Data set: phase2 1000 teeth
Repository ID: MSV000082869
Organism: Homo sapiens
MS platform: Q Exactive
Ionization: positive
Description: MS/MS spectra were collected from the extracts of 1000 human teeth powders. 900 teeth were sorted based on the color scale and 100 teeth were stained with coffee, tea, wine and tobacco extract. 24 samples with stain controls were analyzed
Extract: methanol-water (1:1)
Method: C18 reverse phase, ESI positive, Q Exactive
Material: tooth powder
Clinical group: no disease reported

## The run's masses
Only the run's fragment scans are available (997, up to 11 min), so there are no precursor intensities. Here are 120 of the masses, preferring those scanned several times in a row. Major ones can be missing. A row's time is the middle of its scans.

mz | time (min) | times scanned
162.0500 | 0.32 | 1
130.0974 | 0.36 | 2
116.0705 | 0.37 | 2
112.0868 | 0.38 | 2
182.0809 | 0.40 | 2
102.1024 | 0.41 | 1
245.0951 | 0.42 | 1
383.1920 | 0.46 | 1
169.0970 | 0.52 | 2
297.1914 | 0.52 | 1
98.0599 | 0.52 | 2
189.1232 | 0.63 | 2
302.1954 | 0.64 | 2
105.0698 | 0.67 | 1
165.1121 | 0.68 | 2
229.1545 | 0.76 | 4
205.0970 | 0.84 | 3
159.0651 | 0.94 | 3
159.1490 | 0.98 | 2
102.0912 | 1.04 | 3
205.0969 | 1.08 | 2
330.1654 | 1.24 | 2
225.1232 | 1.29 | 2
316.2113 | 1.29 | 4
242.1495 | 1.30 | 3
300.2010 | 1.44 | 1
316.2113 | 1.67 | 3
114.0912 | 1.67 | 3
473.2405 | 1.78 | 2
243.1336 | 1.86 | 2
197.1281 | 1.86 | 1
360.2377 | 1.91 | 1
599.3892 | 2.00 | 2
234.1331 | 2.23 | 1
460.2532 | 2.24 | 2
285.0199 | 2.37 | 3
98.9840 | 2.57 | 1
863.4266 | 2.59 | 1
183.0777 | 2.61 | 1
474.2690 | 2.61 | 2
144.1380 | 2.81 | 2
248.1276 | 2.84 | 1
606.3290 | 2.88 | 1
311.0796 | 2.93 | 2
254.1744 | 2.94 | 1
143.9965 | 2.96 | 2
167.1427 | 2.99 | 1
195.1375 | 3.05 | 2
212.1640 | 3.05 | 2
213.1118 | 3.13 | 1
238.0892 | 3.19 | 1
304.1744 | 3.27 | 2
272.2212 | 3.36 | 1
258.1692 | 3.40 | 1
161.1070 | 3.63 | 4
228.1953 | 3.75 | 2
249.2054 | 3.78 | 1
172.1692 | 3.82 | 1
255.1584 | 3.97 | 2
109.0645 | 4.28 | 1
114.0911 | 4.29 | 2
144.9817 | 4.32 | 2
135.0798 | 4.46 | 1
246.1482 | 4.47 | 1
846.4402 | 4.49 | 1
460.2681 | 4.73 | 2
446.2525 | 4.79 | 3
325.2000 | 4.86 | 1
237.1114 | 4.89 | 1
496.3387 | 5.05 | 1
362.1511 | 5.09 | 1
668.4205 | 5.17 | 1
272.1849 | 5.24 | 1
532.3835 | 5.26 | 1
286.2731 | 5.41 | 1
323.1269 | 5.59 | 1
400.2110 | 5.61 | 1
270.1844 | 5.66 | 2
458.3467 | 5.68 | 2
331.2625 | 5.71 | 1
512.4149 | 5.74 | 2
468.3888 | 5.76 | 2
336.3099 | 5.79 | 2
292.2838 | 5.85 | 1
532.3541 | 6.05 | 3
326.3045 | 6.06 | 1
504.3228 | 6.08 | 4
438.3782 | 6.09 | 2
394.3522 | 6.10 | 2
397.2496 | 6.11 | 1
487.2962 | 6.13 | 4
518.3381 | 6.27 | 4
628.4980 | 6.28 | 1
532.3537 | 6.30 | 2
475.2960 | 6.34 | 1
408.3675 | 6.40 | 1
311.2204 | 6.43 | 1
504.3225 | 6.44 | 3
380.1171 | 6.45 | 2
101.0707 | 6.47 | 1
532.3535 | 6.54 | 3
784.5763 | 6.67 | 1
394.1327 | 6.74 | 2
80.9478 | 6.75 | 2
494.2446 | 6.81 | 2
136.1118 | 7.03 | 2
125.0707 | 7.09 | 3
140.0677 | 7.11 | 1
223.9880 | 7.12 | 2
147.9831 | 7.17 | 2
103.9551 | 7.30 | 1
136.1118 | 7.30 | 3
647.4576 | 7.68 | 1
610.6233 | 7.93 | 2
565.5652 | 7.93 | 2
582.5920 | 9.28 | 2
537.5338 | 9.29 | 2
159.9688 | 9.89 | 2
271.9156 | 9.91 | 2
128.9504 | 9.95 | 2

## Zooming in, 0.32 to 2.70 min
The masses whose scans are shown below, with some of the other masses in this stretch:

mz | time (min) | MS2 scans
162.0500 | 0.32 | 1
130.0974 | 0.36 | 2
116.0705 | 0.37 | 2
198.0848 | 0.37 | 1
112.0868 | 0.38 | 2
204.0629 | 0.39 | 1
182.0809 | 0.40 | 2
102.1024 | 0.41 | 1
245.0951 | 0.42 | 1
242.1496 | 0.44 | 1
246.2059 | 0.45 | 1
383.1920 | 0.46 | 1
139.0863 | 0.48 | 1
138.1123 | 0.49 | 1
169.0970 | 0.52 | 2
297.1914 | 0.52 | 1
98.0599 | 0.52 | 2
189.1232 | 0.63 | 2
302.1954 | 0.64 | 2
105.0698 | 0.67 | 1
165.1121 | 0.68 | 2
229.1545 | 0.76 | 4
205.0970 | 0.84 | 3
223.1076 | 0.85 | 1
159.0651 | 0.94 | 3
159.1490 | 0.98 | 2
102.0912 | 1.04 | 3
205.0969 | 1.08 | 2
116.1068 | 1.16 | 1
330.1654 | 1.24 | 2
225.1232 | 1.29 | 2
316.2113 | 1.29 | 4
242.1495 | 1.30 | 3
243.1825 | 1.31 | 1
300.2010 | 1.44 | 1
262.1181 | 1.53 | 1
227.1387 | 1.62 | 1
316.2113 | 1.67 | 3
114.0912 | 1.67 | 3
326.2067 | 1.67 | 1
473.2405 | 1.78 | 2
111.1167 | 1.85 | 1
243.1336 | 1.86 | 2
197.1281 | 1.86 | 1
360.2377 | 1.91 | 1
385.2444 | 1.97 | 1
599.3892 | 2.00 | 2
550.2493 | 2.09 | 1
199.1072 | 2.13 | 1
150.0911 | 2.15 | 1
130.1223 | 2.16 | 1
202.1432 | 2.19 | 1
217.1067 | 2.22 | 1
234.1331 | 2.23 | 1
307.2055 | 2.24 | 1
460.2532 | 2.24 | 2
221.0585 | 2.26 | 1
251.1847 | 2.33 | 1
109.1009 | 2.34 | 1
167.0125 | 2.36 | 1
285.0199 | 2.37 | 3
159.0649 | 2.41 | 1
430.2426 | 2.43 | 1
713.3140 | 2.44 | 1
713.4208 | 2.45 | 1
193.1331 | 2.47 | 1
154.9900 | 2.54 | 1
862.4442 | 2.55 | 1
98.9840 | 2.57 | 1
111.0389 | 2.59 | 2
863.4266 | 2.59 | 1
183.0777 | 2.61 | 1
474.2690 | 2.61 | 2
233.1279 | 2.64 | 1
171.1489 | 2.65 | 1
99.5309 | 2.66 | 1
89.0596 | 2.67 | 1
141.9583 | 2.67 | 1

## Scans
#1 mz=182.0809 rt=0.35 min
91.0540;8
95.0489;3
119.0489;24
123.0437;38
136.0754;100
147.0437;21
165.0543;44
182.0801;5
Tyrosine, C9H11NO3, [M+H]+, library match (level 2). SMILES OC(=O)C(N)Cc1ccc(O)cc1.
Annotated peaks:
- 91.0540 = C7H7+ (C2H5NO3 lost)
- 95.0489 = C6H7O+ (C3H5NO2 lost)
- 119.0489 = C8H7O+ (CH5NO2 lost)
- 123.0437 = C7H7O2+ (C2H5NO lost)
- 136.0754 = C8H10NO+ (CH2O2 lost)
- 147.0437 = C9H7O2+ (H2O + NH3 lost)
- 165.0543 = C9H9O3+ (NH3 lost)
- 182.0801 = C9H12NO3+ precursor

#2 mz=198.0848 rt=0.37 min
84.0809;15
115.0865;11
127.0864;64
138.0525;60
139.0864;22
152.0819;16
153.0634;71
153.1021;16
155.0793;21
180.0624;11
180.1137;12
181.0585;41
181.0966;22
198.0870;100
Mass differences fit NH3 to 181.0585, HNCO to 155.0793, CH3NO to 153.0634. Candidate ion formulas, none certain: C6H13N3NaO3+, score 0.72. The first would be C6H13N3O3 as [M+Na]+. Under C6H13N3NaO3+: fragment formulas: 181.0585 C6H10N2NaO3+, 155.0793 C5H12N2NaO2+, 153.0634 C5H10N2NaO2+, 138.0525 C5H9NNaO2+, 127.0864 C6H11N2O+, 115.0865 C5H11N2O+, 84.0809 C5H10N+. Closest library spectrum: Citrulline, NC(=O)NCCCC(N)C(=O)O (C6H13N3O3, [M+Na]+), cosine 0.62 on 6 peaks; too weak to name it. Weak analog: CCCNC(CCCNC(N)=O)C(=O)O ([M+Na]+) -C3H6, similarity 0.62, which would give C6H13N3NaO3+.

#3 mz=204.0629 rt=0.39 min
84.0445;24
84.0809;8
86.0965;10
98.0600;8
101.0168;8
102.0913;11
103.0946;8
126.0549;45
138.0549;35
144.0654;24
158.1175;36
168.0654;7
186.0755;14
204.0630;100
Appears at about the same time as scan 1, and the two masses fit one molecule, C9H11NO3, as [M+H]+ there and [M+Na]+ here. The ion is then C9H11NNaO3+.
Annotated peaks:
- 84.0445 = C4H6NO+
- 84.0809 = C5H10N+
- 98.0600 = C5H8NO+
- 126.0549 = C6H8NO2+ (C3H3NaO lost)
- 138.0549 = C7H8NO2+ (C2H3NaO lost)
- 144.0654 = C6H10NO3+ (C3HNa lost)
- 168.0654 = C8H10NO3+ (CHNa lost)
- 204.0630 = C9H11NNaO3+ precursor

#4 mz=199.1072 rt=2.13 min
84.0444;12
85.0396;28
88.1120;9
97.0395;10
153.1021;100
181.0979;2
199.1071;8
Likely formula C9H14N2O3 ([M+H]+, ion C9H15N2O3+). (p = 0.97). Likely class: Carboxylic acids and derivatives.
Annotated peaks:
- 84.0444 = C4H6NO+
- 85.0396 = C3H5N2O+
- 97.0395 = C4H5N2O+
- 153.1021 = C8H13N2O+ (CH2O2 lost)
- 199.1071 = C9H15N2O3+ precursor
Candidates for C9H14N2O3 [M+H]+, with the chance of each:
- 2-[(2-isocyanoacetyl)amino]-4-methylpentanoic acid, [C-]#[N+]CC(=O)NC(CC(C)C)C(=O)O (0.25)
- 4-methyl-2-(2-oxo-1H-imidazol-3-yl)pentanoic acid, CC(C)CC(C(=O)O)n1cc[nH]c1=O (0.07)
- none of these (0.68)

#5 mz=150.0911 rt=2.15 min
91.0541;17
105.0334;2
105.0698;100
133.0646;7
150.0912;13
Ion formula C9H12NO+; adduct and structure open. (p = 1.00).
Annotated peaks:
- 91.0541 = C7H7+ (C2H5NO lost)
- 105.0698 = C8H9+ (CH3NO lost)
- 133.0646 = C9H9O+ (NH3 lost)
- 150.0912 = C9H12NO+ precursor

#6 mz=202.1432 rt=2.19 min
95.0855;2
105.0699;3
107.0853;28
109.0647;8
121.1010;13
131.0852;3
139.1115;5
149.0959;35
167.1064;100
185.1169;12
Likely formula C10H16O3 ([M+NH4]+, ion C10H20NO3+). (p = 0.99). Likely class: Lactones.
Annotated peaks:
- 107.0853 = C8H11+
- 109.0647 = C7H9O+
- 121.1010 = C9H13+
- 139.1115 = C9H15O+ (CH5NO2 lost)
- 149.0959 = C10H13O+ (2 H2O + NH3 lost)
- 167.1064 = C10H15O2+ (H2O + NH3 lost)
- 185.1169 = C10H17O3+ (NH3 lost)
Candidates for C10H16O3 [M+NH4]+, with the chance of each:
- CC(=O)CCCCC1CCC(=O)O1 (in silico) (0.17)
- CC(=O)CCC1CC(=O)OC1(C)C (0.03)
- 6,6-dimethyl-5-(2-oxopropyl)oxan-2-one, CC(=O)CC1CCC(=O)OC1(C)C (0.03)
- none of these (0.77)

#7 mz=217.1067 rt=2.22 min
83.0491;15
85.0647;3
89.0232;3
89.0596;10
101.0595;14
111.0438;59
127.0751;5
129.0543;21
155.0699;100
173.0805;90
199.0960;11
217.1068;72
Ion formula C10H17O5+; adduct and structure open. (p = 0.99).
Annotated peaks:
- 83.0491 = C5H7O+
- 89.0596 = C4H9O2+
- 101.0595 = C5H9O2+
- 111.0438 = C6H7O2+
- 127.0751 = C7H11O2+ (C3H6O3 lost)
- 129.0543 = C6H9O3+ (C4H8O2 lost)
- 155.0699 = C8H11O3+ (C2H6O2 lost)
- 173.0805 = C8H13O4+ (C2H4O lost)
- 199.0960 = C10H15O4+ (H2O lost)
- 217.1068 = C10H17O5+ precursor

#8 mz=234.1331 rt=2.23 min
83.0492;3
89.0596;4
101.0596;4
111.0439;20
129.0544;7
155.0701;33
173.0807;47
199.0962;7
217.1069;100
Ion formula C10H20NO5+; adduct and structure open. (p = 1.00).
Annotated peaks:
- 111.0439 = C6H7O2+
- 129.0544 = C6H9O3+
- 155.0701 = C8H11O3+
- 173.0807 = C8H13O4+ (C2H7NO lost)
- 199.0962 = C10H15O4+ (H2O + NH3 lost)
- 217.1069 = C10H17O5+ (NH3 lost)

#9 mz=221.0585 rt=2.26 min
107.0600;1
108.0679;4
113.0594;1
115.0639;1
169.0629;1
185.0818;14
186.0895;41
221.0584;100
Likely formula C10H9ClN4 ([M+H]+, ion C10H10ClN4+). (p = 0.98).
Annotated peaks:
- 185.0818 = C10H9N4+ (HCl lost)
- 186.0895 = C10H10N4+•
- 221.0584 = C10H10ClN4+ precursor
Candidates for C10H9ClN4 [M+H]+, with the chance of each:
- 4-N-(6-chloropyridazin-3-yl)benzene-1,4-diamine, Nc1ccc(Nc2ccc(Cl)nn2)cc1 (0.23)
- 4-N-(5-chloropyrimidin-2-yl)benzene-1,4-diamine, Nc1ccc(Nc2ncc(Cl)cn2)cc1 (0.04)
- Nc1ccc(Nc2nccc(Cl)n2)cc1 (in silico) (0.03)
- none of these (0.70)

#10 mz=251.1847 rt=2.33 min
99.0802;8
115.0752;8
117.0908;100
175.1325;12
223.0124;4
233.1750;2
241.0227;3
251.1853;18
Likely formula C12H26O5 ([M+H]+, ion C12H27O5+). (p = 1.00). Likely class: Organooxygen compounds.
Annotated peaks:
- 99.0802 = C6H11O+
- 115.0752 = C6H11O2+
- 117.0908 = C6H13O2+
- 175.1325 = C9H19O3+ (C3H8O2 lost)
- 251.1853 = C12H27O5+ precursor
Candidates for C12H26O5 [M+H]+, with the chance of each:
- CC(O)COCC(C)OC(C)COCC(C)O (0.29)
- Tetrapropylene glycol, CC(O)COC(C)COC(C)COC(C)CO (0.18)
- CC(O)COC(C)COCC(C)OCC(C)O (0.17)
- 1-[2-[2-(2-hydroxypropoxy)propoxy]propoxy]propan-2-ol, CC(O)COCC(C)OCC(C)OCC(C)O (0.09)
- 3-[3-[3-(3-hydroxypropoxy)propoxy]propoxy]propan-1-ol, OCCCOCCCOCCCOCCCO (0.09)
- none of these (0.18)

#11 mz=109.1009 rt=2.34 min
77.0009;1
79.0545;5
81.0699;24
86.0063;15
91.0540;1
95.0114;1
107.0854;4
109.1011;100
Ion formula C8H13+; adduct and structure open. (p = 1.00).
Annotated peaks:
- 79.0545 = C6H7+ (C2H6 lost)
- 81.0699 = C6H9+ (C2H4 lost)
- 109.1011 = C8H13+ precursor
Candidates for C8H14O [M+H-H2O]+, with the chance of each:
- bicyclo[4.2.0]octan-1-ol, OC12CCCCC1CC2 (0.07)
- 1-prop-1-enylcyclopentan-1-ol, CC=CC1(O)CCCC1 (0.03)
- none of these (0.90)

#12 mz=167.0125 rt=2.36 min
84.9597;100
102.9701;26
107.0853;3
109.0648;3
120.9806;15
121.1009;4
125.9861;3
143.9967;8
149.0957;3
Likely inorganic or metal-containing ion. (p = 0.80)

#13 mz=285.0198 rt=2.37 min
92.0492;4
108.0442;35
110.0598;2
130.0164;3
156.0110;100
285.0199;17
[M+H]+ of Sulfachloropyridazine (C10H9ClN4O2S); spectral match. Nc1ccc(S(=O)(=O)Nc2ccc(Cl)nn2)cc1 Regioisomers cannot be ruled out by MS2.
Annotated peaks:
- 92.0492 = C6H6N+ from *c1ccc(N)cc1
- 108.0442 = C6H6NO+
- 110.0598 = C6H8NO+
- 130.0164 = C4H5ClN3+ from *Nc1ccc(Cl)nn1
- 156.0110 = C6H6NO2S+ from *S(=O)(=O)c1ccc(N)cc1
- 285.0199 = C10H10ClN4O2S+ precursor

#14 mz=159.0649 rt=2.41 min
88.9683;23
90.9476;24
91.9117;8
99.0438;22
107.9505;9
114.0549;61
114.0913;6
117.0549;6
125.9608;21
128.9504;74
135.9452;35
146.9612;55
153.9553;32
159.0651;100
Best ion formula, uncertain: C7H11O4+. A better scan would help confirm this. Much of the strong signal is not assigned to this ion.

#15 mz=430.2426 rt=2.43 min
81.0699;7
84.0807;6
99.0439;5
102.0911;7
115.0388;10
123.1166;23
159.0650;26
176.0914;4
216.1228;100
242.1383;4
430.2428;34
[M+H]+ of C21H35NO8, probably COC(=O)CCC(=O)OCCN1C(C)(C)CC(OC(=O)CCC(=O)OC)CC1(C)C. (p = 0.78).
Annotated peaks:
- 81.0699 = C6H9+
- 84.0807 = C5H10N+ tetrahydropyridinium (piperidine type)
- 99.0439 = C5H7O2+
- 102.0911 = C5H12NO+
- 115.0388 = C5H7O3+ from *C(=O)CCC(=O)OC
- 123.1166 = C9H15+
- 159.0650 = C7H11O4+ from *CCOC(=O)CCC(=O)OC
- 176.0914 = C7H14NO4+
- 216.1228 = C10H18NO4+
- 242.1383 = C12H20NO4+
- 430.2428 = C21H36NO8+ precursor
Candidates for C21H35NO8 [M+H]+, with the chance of each:
- COC(=O)CCC(=O)OCCN1C(C)(C)CC(OC(=O)CCC(=O)OC)CC1(C)C (0.78)
- none of these (0.22)

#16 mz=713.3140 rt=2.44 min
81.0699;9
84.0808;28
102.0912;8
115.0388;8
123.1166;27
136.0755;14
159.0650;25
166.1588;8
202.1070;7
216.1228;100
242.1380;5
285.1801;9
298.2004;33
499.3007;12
Likely formula C34H44N6O11 ([M+H]+, ion C34H45N6O11+). (p = 0.89). Likely class: Polypeptides. A better scan would help confirm this.
Annotated peaks:
- 81.0699 = C6H9+
- 84.0808 = C5H10N+
- 102.0912 = C5H12NO+
- 115.0388 = C5H7O3+
- 123.1166 = C9H15+
- 136.0755 = C8H10NO+
- 159.0650 = C7H11O4+
- 166.1588 = C11H20N+
- 202.1070 = C9H16NO4+
- 216.1228 = C10H18NO4+
- 242.1380 = C12H20NO4+
- 285.1801 = C14H25N2O4+
- 298.2004 = C16H28NO4+
Candidates for C34H44N6O11 [M+H]+, with the chance of each:
- CC(C)CC(NC(=O)C1CCC(=O)N1)C(=O)NC(CO)C(=O)NC(Cc1ccc(O)cc1)C(=O)NCC(=O)NC(Cc1ccc(O)cc1)C(=O)O (in silico) (0.12)
- none of these (0.88)

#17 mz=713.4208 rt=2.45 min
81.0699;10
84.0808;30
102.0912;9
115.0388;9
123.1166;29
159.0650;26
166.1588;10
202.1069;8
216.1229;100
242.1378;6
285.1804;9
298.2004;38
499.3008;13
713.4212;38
Best ion formula, uncertain: C36H61N2O12+. (p = 0.67).
Annotated peaks:
- 81.0699 = C6H9+
- 84.0808 = C5H10N+
- 102.0912 = C5H12NO+
- 115.0388 = C5H7O3+
- 123.1166 = C9H15+
- 159.0650 = C7H11O4+
- 166.1588 = C11H20N+
- 202.1069 = C9H16NO4+
- 216.1229 = C10H18NO4+
- 242.1378 = C12H20NO4+
- 285.1804 = C14H25N2O4+
- 298.2004 = C16H28NO4+
- 499.3008 = C25H43N2O8+
- 713.4212 = C36H61N2O12+ precursor

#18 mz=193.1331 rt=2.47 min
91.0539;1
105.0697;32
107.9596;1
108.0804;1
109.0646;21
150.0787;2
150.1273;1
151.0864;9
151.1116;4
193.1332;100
Likely formula C11H16N2O ([M+H]+, ion C11H17N2O+). (p = 0.97).
Annotated peaks:
- 105.0697 = C8H9+ (C3H8N2O lost)
- 108.0804 = C7H10N+ (C4H7NO lost)
- 109.0646 = C7H9O+ (C4H8N2 lost)
- 151.0864 = C8H11N2O+ (C3H6 lost)
- 151.1116 = C10H15O+ (CH2N2 lost)
- 193.1332 = C11H17N2O+ precursor

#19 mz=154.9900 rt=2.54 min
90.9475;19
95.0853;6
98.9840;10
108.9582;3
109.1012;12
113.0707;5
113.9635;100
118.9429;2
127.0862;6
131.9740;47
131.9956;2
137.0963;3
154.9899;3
Likely inorganic or metal-containing ion. (p = 0.80)

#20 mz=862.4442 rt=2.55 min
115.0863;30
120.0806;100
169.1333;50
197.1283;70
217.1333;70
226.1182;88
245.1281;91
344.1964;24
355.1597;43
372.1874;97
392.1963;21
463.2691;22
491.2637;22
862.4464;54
Likely formula C43H59N9O10 ([M+H]+, ion C43H60N9O10+). (p = 0.93).
Annotated peaks:
- 115.0863 = C5H11N2O+
- 120.0806 = C8H10N+
- 169.1333 = C9H17N2O+
- 197.1283 = C10H17N2O2+
- 217.1333 = C13H17N2O+
- 226.1182 = C10H16N3O3+
- 245.1281 = C14H17N2O2+
- 344.1964 = C19H26N3O3+
- 862.4464 = C43H60N9O10+ precursor
Candidates for C43H59N9O10 [M+H]+, with the chance of each:
- CC(C)C(N)C(=O)N1CCCC1C(=O)NC(Cc1ccccc1)C(=O)NC(Cc1ccccc1)C(=O)N1CCCC1C(=O)NC(CCC(N)=O)C(=O)NC(CCC(N)=O)C(=O)O (in silico) (0.21)
- none of these (0.79)

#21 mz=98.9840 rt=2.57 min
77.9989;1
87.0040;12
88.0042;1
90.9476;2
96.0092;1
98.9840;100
Ion formula H4O4P+; adduct and structure open. Possibly formed in the source.

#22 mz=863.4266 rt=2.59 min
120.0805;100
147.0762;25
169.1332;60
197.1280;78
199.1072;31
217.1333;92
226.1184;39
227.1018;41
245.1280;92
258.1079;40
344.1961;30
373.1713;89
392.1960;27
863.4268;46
Likely formula C43H58N8O11 ([M+H]+, ion C43H59N8O11+). (p = 0.97). Likely class: Peptidomimetics.
Annotated peaks:
- 120.0805 = C8H10N+
- 147.0762 = C5H11N2O3+
- 169.1332 = C9H17N2O+
- 197.1280 = C10H17N2O2+
- 199.1072 = C9H15N2O3+
- 217.1333 = C13H17N2O+
- 226.1184 = C10H16N3O3+
- 227.1018 = C10H15N2O4+
- 245.1280 = C14H17N2O2+
- 258.1079 = C10H16N3O5+
- 344.1961 = C19H26N3O3+
- 863.4268 = C43H59N8O11+ precursor

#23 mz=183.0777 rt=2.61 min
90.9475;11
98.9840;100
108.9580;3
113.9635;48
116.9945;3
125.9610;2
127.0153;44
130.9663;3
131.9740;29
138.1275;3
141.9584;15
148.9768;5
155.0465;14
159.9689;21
[M+H]+ of C6H15O4P, probably Triethyl phosphate, CCOP(=O)(OCC)OCC. A better scan would help confirm this. (p = 0.71).
Annotated peaks:
- 98.9840 = H4O4P+ (C6H12 lost)
- 127.0153 = C2H8O4P+ (C4H8 lost)
- 155.0465 = C4H12O4P+ (C2H4 lost)
Candidates for C6H15O4P [M+H]+, with the chance of each:
- Triethyl phosphate, CCOP(=O)(OCC)OCC (0.71)
- none of these (0.29)

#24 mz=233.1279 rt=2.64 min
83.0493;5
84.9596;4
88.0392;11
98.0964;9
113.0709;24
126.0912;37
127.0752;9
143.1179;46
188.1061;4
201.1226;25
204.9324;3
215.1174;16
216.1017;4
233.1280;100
Ion formula C13H17N2O2+; adduct and structure open. (p = 0.97).
Annotated peaks:
- 83.0493 = C5H7O+
- 88.0392 = C3H6NO2+
- 98.0964 = C6H12N+
- 113.0709 = C5H9N2O+
- 126.0912 = C7H12NO+
- 127.0752 = C7H11O2+
- 188.1061 = C12H14NO+ (CH3NO lost)
- 215.1174 = C13H15N2O+ (H2O lost)
- 216.1017 = C13H14NO2+ (NH3 lost)
- 233.1280 = C13H17N2O2+ precursor

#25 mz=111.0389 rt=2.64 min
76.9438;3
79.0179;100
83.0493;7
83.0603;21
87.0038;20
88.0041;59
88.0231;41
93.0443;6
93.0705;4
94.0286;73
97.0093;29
No confident formula. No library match.

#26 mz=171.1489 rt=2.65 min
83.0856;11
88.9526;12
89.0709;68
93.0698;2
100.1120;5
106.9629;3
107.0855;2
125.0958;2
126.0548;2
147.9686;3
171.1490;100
Likely formula C9H18N2O ([M+H]+, ion C9H19N2O+). (p = 0.93).
Annotated peaks:
- 83.0856 = C6H11+ (C3H8N2O lost)
- 89.0709 = C3H9N2O+ (C6H10 lost)
- 100.1120 = C6H14N+ (C3H5NO lost)
- 171.1490 = C9H19N2O+ precursor
Candidates for C9H18N2O [M+H]+, with the chance of each:
- 2-amino-N-cyclohexylpropanamide, CC(N)C(=O)NC1CCCCC1 (0.14)
- 1-Cyclohexyl-3-ethylurea, CCNC(=O)NC1CCCCC1 (0.06)
- none of these (0.80)

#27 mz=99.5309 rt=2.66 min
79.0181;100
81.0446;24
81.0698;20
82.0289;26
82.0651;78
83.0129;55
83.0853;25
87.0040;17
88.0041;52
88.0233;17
No confident formula. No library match.

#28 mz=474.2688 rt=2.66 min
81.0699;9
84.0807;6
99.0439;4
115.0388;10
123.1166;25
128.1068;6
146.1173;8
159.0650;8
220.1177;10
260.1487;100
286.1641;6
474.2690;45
Likely formula C23H39NO9 ([M+H]+, ion C23H40NO9+). (p = 0.94). Likely class: Carboxylic acids and derivatives.
Annotated peaks:
- 81.0699 = C6H9+
- 84.0807 = C5H10N+
- 115.0388 = C5H7O3+
- 123.1166 = C9H15+
- 128.1068 = C7H14NO+
- 146.1173 = C7H16NO2+
- 159.0650 = C7H11O4+
- 220.1177 = C9H18NO5+
- 260.1487 = C12H22NO5+
- 286.1641 = C14H24NO5+
- 474.2690 = C23H40NO9+ precursor
Candidates for C23H39NO9 [M+H]+, with the chance of each:
- COC(=O)CCC(=O)OCCOCCN1C(C)(C)CC(OC(=O)CCC(=O)OC)CC1(C)C (in silico) (0.22)
- none of these (0.78)

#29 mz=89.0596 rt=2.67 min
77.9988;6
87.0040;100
Best ion formula, uncertain: C4H9O2+. A better scan would help confirm this.

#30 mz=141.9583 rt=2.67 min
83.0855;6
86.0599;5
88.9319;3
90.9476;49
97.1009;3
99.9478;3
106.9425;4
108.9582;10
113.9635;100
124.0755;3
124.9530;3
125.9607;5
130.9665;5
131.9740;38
Likely inorganic or metal-containing ion. (p = 0.80)

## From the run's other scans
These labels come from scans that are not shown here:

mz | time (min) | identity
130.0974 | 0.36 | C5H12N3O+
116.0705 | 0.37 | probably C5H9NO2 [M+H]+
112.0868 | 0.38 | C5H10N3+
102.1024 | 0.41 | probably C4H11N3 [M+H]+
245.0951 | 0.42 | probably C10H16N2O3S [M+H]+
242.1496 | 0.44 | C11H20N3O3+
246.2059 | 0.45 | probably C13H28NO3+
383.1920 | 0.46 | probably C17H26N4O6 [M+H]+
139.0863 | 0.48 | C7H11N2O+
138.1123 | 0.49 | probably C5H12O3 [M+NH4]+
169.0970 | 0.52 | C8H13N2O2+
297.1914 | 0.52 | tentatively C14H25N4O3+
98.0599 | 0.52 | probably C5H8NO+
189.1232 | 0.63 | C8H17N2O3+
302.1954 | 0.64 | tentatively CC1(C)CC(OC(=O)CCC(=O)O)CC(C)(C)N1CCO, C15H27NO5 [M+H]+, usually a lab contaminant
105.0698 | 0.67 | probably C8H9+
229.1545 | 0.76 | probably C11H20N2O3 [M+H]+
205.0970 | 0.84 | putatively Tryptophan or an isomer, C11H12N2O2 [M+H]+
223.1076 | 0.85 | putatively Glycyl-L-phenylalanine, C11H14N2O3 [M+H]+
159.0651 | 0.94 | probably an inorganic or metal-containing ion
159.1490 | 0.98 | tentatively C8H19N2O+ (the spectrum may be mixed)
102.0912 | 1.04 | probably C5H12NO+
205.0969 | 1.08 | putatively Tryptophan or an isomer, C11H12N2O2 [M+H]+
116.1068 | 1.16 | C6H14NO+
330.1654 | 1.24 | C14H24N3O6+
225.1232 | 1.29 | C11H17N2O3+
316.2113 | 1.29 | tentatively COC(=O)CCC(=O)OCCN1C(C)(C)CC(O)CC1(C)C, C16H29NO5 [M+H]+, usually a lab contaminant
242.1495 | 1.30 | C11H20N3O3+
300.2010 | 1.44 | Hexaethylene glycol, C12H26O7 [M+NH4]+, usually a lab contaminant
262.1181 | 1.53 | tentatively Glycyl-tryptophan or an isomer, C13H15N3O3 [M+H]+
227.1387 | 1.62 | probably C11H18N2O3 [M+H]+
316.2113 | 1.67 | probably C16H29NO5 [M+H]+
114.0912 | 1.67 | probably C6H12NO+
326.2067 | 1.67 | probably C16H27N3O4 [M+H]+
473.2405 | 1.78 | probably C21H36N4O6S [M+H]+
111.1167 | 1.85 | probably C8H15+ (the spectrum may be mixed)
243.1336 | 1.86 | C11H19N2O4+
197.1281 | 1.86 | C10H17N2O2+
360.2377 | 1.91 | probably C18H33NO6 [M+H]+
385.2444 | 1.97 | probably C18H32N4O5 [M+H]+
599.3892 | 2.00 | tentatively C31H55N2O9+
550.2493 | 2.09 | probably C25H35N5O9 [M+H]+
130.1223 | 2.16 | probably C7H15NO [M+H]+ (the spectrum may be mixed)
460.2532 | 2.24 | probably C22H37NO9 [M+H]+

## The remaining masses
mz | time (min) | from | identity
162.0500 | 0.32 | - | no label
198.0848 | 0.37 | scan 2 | no label
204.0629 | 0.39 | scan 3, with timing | probably [M+Na]+ of the molecule that gives 182.0809 (putatively Tyrosine)
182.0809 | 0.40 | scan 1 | putatively Tyrosine, C9H11NO3 [M+H]+
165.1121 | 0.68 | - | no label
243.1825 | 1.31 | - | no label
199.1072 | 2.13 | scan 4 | probably C9H14N2O3 [M+H]+
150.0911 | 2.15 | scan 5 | C9H12NO+
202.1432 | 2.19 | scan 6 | probably C10H16O3 [M+NH4]+
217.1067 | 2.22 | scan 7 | C10H17O5+
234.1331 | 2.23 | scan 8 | C10H20NO5+
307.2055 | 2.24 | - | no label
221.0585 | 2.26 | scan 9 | probably C10H9ClN4 [M+H]+
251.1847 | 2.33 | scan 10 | probably C12H26O5 [M+H]+
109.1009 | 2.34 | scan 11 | C8H13+
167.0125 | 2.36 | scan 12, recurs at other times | probably an inorganic or metal-containing ion (perhaps background, or a peak's tail)
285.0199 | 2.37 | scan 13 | putatively Sulfachloropyridazine, C10H9ClN4O2S [M+H]+, often an added standard
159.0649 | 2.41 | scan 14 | tentatively C7H11O4+ (the spectrum may be mixed)
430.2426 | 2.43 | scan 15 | likely COC(=O)CCC(=O)OCCN1C(C)(C)CC(OC(=O)CCC(=O)OC)CC1(C)C, C21H35NO8 [M+H]+, usually a lab contaminant
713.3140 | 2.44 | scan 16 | probably C34H44N6O11 [M+H]+
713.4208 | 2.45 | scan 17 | tentatively C36H61N2O12+
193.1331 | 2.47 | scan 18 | probably C11H16N2O [M+H]+
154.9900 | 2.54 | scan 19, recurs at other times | probably an inorganic or metal-containing ion (perhaps background, or a peak's tail)
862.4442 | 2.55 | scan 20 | probably C43H59N9O10 [M+H]+
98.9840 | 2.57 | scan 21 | probably H4O4P+
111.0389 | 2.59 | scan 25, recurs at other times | no label (perhaps background, or a peak's tail)
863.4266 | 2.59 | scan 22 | probably C43H58N8O11 [M+H]+
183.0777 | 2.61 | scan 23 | likely Triethyl phosphate, C6H15O4P [M+H]+, usually a lab contaminant
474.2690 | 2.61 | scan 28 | probably C23H39NO9 [M+H]+
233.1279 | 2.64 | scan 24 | C13H17N2O2+
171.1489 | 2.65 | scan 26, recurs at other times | probably C9H18N2O [M+H]+ (perhaps background, or a peak's tail)
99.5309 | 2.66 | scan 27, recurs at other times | no label (perhaps background, or a peak's tail)
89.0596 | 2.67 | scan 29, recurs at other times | tentatively C4H9O2+ (perhaps background, or a peak's tail)
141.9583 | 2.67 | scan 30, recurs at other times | probably an inorganic or metal-containing ion (perhaps background, or a peak's tail)

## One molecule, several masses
- At 0.40 min, 2 masses probably come from one molecule, putatively Tyrosine (C9H11NO3): 182.0809 [M+H]+ and 204.0629 [M+Na]+.